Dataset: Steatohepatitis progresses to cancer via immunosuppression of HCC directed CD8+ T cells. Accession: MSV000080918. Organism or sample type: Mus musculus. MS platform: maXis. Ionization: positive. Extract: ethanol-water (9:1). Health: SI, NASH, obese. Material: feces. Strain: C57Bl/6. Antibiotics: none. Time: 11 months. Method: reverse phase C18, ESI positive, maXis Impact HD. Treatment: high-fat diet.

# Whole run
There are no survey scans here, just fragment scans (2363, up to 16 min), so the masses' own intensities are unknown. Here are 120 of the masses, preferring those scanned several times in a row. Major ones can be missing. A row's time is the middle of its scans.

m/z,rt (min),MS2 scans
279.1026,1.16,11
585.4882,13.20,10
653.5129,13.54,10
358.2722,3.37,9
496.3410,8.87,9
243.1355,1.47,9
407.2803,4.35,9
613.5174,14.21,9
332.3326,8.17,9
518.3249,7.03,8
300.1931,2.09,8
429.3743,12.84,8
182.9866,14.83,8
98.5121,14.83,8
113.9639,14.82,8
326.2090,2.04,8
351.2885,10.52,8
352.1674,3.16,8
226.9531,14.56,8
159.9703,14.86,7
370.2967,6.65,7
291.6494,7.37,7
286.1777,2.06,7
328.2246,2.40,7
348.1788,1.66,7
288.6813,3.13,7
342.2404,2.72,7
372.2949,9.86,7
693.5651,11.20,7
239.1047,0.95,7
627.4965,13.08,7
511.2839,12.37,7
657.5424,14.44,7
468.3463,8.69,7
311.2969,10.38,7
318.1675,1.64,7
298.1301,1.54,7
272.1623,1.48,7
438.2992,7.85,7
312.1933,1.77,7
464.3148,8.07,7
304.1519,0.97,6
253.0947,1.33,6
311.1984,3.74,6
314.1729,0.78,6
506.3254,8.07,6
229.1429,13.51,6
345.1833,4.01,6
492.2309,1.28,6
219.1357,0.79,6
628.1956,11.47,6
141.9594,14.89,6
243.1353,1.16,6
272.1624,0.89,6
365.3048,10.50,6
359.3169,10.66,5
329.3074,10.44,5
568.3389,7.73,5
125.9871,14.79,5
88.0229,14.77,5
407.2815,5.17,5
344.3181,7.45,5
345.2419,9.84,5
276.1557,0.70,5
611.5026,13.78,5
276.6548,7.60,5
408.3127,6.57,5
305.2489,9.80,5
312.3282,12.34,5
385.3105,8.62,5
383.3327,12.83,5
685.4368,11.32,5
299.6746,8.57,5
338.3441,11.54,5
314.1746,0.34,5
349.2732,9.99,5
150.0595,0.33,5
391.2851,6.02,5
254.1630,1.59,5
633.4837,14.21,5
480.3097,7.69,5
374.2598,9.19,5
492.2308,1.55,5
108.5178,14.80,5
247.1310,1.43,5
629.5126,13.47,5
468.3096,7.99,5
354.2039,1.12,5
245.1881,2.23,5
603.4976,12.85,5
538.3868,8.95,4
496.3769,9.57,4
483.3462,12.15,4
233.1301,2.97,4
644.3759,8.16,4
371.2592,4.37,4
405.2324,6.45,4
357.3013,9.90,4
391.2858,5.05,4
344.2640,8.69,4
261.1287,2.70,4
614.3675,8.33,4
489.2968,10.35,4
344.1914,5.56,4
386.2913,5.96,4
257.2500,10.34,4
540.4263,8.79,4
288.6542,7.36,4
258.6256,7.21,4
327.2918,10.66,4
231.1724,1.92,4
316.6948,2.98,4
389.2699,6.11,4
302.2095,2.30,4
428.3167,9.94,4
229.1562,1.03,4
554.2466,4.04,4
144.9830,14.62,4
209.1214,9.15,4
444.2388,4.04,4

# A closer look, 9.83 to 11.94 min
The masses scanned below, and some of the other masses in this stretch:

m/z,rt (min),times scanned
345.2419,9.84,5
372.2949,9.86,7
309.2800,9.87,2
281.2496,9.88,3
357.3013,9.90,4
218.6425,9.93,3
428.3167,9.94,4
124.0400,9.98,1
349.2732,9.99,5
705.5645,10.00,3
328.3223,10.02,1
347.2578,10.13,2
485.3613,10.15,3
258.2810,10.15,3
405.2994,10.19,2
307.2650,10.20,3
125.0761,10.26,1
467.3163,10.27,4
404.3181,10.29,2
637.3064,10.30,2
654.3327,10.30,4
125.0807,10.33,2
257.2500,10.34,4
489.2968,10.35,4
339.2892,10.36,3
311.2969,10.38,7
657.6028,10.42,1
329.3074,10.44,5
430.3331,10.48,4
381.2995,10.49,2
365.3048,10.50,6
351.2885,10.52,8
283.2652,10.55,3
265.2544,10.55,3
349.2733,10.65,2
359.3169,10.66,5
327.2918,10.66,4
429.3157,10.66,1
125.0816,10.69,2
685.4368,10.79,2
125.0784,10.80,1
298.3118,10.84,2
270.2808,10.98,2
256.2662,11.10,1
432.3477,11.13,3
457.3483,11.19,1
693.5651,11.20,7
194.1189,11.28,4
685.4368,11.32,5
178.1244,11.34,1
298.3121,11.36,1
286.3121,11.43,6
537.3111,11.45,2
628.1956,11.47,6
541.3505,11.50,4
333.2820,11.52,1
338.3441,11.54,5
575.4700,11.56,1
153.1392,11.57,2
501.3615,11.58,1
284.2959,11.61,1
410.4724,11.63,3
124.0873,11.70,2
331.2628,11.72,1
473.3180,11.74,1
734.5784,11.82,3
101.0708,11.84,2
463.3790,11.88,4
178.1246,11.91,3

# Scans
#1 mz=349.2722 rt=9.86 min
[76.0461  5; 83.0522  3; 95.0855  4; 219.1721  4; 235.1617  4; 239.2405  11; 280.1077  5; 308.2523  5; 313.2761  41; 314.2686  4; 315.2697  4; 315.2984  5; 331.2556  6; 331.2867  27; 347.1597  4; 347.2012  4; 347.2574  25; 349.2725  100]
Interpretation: Ion formula C20H38NaO3+; adduct and structure open. This ion alone may not settle the call.

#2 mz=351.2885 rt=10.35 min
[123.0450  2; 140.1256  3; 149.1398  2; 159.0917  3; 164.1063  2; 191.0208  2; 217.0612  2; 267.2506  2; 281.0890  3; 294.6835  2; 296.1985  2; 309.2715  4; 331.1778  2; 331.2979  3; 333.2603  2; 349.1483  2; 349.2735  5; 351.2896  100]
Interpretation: Ion formula C20H40NaO3+; adduct and structure open. This ion alone may not settle the call.

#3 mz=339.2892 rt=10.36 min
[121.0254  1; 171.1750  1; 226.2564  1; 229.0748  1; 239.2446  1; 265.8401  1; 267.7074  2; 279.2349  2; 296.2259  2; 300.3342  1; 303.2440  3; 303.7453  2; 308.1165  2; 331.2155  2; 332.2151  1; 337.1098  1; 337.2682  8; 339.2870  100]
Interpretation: Ion formula C21H39O3+; adduct and structure open. A better scan would help confirm this.

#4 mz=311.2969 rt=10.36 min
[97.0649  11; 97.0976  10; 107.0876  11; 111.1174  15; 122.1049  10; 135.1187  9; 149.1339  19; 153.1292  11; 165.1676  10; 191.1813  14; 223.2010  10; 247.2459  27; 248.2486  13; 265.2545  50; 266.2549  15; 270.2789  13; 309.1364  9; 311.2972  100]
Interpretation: C20H39O2+; most likely C20H38O2 as [M+H]+. No structure assigned.

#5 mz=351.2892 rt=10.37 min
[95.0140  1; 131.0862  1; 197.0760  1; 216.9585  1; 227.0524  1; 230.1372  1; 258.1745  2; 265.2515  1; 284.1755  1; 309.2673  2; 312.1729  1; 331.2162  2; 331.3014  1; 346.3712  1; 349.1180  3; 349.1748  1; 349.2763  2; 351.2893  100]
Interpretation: Ion formula C20H40NaO3+; adduct and structure open. This ion alone may not settle the call.

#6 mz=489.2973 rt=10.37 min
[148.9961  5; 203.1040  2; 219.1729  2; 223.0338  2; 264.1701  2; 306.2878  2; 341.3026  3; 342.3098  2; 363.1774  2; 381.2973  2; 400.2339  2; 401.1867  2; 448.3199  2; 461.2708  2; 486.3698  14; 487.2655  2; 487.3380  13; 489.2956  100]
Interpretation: Ion formula probably C23H47NaO7P+. A better scan would help confirm this.

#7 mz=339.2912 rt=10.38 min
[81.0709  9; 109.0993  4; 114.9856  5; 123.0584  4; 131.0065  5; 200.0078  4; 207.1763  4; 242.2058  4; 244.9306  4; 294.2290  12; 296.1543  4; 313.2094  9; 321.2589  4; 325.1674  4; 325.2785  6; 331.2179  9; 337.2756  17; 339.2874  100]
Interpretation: Ion formula C21H39O3+; adduct and structure open. A better scan would help confirm this.

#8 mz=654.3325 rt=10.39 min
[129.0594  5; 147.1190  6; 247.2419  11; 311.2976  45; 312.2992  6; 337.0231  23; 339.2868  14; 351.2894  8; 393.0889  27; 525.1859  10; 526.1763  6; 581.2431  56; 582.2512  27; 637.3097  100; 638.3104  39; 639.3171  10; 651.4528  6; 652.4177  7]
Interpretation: Ion formula probably C33H54NO8P2+. The call may need more than this one scan.
Peak formulas, by exact mass: 147.1190 = C11H15+; 247.2419 = C18H31+; 311.2976 = C20H39O2+; 339.2868 = C21H39O3+; 351.2894 = C22H39O3+; 393.0889 = C15H23O8P2+; 525.1859 = C25H35O8P2+; 526.1763 = C24H34NO8P2+; 581.2431 = C29H43O8P2+; 637.3097 = C33H51O8P2+

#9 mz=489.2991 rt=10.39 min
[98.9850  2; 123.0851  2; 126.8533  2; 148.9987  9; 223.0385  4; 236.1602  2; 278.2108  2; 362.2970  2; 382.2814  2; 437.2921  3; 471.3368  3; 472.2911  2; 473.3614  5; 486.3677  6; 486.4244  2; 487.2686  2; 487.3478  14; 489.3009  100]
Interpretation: Ion formula probably C23H47NaO7P+. A better scan would help confirm this.

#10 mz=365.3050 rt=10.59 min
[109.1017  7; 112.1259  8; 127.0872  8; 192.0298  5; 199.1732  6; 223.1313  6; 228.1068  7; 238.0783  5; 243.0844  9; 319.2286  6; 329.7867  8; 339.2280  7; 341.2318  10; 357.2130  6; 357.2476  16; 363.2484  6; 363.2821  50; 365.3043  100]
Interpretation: Ion formula probably C21H42NaO3+. A better scan would help confirm this.

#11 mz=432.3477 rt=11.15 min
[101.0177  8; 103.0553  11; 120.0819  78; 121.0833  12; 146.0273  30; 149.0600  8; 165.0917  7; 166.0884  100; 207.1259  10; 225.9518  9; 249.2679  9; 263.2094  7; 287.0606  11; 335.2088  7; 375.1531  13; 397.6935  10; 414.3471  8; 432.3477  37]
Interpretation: Ion formula C27H46NO3+; adduct and structure open.
Peak formulas, by exact mass: 103.0553 = C8H7+; 120.0819 = C8H10N+; 149.0600 = C9H9O2+; 165.0917 = C10H13O2+; 166.0884 = C9H12NO2+; 432.3477 = precursor

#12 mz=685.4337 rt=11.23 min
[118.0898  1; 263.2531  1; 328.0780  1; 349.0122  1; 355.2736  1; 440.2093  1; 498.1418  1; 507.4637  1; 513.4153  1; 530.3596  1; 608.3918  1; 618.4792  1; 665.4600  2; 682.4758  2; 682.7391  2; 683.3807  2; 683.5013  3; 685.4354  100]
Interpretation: Ion formula probably C42H63NaO4P+. This ion alone may not settle the call.

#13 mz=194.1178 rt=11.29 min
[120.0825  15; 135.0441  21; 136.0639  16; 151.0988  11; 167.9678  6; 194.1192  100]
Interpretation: C11H16NO2+; most likely C11H15NO2 as [M+H]+. No structure assigned.
Peak formulas, by exact mass: 120.0825 = C8H10N+; 135.0441 = C8H7O2+; 194.1192 = precursor
Possible structures for C11H15NO2 [M+H]+ (probability): CC(N)CCc1ccc2cc1OCO2 0.07; 1,3-Benzodioxolylbutanamine, CCC(N)Cc1ccc2c(c1)OCO2 0.04; Ethyl L-phenylalanate, CCOC(=O)C(N)Cc1ccccc1 0.04; N-(1,3-benzodioxol-5-ylmethyl)propan-2-amine, CC(C)NCc1ccc2c(c1)OCO2 0.03; other 0.82

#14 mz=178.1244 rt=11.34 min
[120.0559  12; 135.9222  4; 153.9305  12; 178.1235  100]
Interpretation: Ion formula probably C11H16NO+. A better scan would help confirm this.

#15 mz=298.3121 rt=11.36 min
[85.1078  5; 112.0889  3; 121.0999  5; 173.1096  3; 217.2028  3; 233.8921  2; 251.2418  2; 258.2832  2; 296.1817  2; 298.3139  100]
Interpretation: Ion formula probably C19H40NO+. A better scan would help confirm this.

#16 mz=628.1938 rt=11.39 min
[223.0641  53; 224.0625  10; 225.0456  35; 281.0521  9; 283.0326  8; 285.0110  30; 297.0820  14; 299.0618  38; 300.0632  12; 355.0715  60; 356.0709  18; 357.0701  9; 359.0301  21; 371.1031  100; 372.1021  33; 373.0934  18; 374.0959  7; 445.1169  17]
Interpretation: Likely siloxane background ion.

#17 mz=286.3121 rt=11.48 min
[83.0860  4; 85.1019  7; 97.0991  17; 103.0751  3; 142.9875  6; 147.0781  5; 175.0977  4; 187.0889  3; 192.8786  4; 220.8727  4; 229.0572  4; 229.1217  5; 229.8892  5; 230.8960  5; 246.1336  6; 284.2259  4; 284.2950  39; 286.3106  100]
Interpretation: Ion formula probably C18H40NO+. A better scan would help confirm this.

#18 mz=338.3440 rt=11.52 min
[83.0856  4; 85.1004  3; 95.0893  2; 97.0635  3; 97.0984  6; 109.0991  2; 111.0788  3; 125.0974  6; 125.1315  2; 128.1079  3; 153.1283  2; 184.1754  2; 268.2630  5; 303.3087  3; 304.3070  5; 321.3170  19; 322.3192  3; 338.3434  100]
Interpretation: Likely the lipid FA 22:1 amide (C22H43NO, [M+H]+).
Peak formulas, by exact mass: 83.0856 = C6H11+; 85.1004 = C6H13+; 97.0635 = C6H9O+; 125.0974 = C8H13O+; 125.1315 = C9H17+; 128.1079 = C7H14NO+; 153.1283 = C10H17O+; 268.2630 = C17H34NO+; 303.3087 = C22H39+; 321.3170 = C22H41O+; 338.3434 = precursor

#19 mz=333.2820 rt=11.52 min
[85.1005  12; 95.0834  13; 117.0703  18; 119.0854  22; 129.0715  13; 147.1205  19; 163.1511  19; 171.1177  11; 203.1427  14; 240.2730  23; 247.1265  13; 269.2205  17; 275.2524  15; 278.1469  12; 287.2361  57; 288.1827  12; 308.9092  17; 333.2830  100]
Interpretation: Ion formula C22H37O2+; adduct and structure open. A better scan would help confirm this.

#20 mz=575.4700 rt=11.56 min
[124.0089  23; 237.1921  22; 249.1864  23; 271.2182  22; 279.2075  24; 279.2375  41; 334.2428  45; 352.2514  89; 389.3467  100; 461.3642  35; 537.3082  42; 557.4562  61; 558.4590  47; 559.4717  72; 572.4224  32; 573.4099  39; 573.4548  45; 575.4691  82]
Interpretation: Ion formula probably C36H63O5+.

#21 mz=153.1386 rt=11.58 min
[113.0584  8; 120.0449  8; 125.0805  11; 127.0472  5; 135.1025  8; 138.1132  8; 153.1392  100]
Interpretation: Ion formula probably C9H17N2+. A better scan would help confirm this.

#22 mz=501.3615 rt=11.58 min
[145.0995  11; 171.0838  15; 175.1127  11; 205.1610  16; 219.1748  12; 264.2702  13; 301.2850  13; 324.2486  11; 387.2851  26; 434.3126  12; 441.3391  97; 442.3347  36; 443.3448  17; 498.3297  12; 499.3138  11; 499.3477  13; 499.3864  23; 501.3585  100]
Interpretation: Precursor loses C2H4O2 to 441.3391. No formula scored well. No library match.

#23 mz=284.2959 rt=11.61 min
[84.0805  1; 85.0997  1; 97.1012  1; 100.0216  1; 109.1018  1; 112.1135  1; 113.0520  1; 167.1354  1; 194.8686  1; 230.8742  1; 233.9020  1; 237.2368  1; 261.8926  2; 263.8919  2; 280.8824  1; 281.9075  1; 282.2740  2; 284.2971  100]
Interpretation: Ion formula probably C18H38NO+.

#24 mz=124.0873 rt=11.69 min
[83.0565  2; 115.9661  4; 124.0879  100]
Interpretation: Ion formula C6H10N3+; adduct and structure open. A better scan would help confirm this.

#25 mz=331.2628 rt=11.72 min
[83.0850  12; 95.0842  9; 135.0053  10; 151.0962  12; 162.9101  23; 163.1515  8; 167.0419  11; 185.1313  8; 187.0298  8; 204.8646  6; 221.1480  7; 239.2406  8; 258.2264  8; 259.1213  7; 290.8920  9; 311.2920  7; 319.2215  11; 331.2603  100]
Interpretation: Ion formula C20H36NaO2+; adduct and structure open. This ion alone may not settle the call.

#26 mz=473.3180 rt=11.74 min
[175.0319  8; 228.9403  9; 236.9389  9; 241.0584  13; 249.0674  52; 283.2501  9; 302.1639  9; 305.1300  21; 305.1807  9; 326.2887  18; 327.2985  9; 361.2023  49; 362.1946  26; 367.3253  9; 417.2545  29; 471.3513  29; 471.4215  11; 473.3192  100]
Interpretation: Ion formula C29H46O3P+; adduct and structure open. A better scan would help confirm this.

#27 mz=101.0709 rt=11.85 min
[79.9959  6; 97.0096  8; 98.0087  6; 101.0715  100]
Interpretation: Ion formula probably C4H9N2O+.

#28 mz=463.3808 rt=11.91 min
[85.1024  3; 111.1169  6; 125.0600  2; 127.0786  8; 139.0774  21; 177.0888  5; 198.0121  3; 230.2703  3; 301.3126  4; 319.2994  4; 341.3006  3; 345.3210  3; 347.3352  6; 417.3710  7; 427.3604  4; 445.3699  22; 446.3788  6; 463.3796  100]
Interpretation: Ion formula probably C29H51O4+.
Peak formulas, by exact mass: 85.1024 = C6H13+; 111.1169 = C8H15+; 125.0600 = C7H9O2+; 139.0774 = C8H11O2+; 301.3126 = C19H41O2+; 319.2994 = C22H39O+; 347.3352 = C24H43O+; 417.3710 = C28H49O2+; 427.3604 = C29H47O2+; 445.3699 = C29H49O3+; 463.3796 = precursor
Possible structures for C29H50O4 [M+H]+ (probability): Alpha-Tocospiro A, CC(=O)C1(O)C(C)=C(C)C(=O)C12CCC(C)(CCCC(C)CCCC(C)CCCC(C)C)O2 0.10; CC(C)CCCC(C)C1CCC2C3CCC4(O)CC(O)C(CC(=O)O)CC4(C)C3CCC12C 0.08; CC1=C2CCC(C)(CCCC(C)CCCC(C)CCCC(C)C)OC23OC3(C)C(C)(O)C1=O 0.05; CC(CCCC(C)(C)O)C1CCC2C3CCC4CC(C(O)C(=O)O)CCC4(C)C3CCC12C 0.05; other 0.72

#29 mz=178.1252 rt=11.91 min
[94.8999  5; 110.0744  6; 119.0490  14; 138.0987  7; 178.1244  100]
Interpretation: Ion formula C11H16NO+; adduct and structure open. A better scan would help confirm this.
Peak formulas, by exact mass: 119.0490 = C8H7O+; 178.1244 = precursor

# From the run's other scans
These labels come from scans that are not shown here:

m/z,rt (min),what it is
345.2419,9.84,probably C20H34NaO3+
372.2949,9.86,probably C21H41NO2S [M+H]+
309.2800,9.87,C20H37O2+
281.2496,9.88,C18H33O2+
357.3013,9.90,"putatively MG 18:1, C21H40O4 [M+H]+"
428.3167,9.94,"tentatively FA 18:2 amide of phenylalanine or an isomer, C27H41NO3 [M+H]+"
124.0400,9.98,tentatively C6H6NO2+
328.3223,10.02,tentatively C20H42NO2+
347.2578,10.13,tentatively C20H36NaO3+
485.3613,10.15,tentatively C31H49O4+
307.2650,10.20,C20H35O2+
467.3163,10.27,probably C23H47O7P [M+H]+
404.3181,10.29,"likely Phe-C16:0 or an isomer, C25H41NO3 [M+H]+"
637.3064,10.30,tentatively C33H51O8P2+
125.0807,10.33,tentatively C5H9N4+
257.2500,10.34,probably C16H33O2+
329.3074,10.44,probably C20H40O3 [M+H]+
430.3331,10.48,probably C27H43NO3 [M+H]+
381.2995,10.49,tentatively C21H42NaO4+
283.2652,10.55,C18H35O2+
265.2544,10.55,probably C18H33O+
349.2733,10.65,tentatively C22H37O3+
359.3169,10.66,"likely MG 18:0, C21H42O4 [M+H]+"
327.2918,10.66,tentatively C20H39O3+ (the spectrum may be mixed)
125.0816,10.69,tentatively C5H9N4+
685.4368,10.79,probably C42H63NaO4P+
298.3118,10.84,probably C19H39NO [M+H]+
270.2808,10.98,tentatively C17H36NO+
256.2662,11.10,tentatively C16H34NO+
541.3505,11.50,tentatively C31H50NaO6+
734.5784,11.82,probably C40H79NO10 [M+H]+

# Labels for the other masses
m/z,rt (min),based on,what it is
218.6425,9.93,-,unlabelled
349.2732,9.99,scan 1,probably C20H38NaO3+
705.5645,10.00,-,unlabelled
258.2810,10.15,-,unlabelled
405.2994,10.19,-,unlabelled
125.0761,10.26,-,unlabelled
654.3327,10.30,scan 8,tentatively C33H54NO8P2+
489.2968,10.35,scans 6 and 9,tentatively C23H47NaO7P+
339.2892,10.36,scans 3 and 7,probably C21H39O3+
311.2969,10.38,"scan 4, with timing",probably [M+H-H2O]+ of the molecule that gives 329.3074 (C20H40O3)
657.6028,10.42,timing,probably [2M+H]+ of the molecule that gives 329.3074 (C20H40O3)
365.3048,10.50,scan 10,tentatively C21H42NaO3+
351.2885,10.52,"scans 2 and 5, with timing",probably [M+Na]+ of the molecule that gives 329.3074 (C20H40O3)
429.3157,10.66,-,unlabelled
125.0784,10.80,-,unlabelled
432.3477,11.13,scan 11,C27H46NO3+
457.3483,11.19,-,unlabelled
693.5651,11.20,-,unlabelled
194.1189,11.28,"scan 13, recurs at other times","probably C11H15NO2 [M+H]+ (perhaps background, or a peak's tail)"
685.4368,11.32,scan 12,tentatively C42H63NaO4P+
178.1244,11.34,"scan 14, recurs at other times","tentatively C11H16NO+ (perhaps background, or a peak's tail)"
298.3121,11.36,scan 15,tentatively C19H40NO+
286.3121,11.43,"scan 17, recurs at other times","tentatively C18H40NO+ (perhaps background, or a peak's tail)"
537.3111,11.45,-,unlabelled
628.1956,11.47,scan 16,probably a siloxane background ion
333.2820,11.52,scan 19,probably C22H37O2+
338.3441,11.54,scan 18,"likely FA 22:1 amide, C22H43NO [M+H]+, usually a lab contaminant"
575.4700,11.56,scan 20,tentatively C36H63O5+
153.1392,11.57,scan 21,tentatively C9H17N2+
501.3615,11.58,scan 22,unlabelled
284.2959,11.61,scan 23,tentatively C18H38NO+
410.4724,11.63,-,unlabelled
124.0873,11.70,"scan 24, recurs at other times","probably C6H10N3+ (perhaps background, or a peak's tail)"
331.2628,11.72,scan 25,probably C20H36NaO2+
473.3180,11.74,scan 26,probably C29H46O3P+
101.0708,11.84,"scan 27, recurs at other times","tentatively C4H9N2O+ (perhaps background, or a peak's tail)"
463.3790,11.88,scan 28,tentatively C29H51O4+
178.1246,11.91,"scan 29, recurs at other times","probably C11H16NO+ (perhaps background, or a peak's tail)"

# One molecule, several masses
- At 10.44 min, 4 masses probably come from one molecule, C20H40O3: 329.3074 [M+H]+, 351.2885 [M+Na]+, 311.2969 [M+H-H2O]+ and 657.6028 [2M+H]+.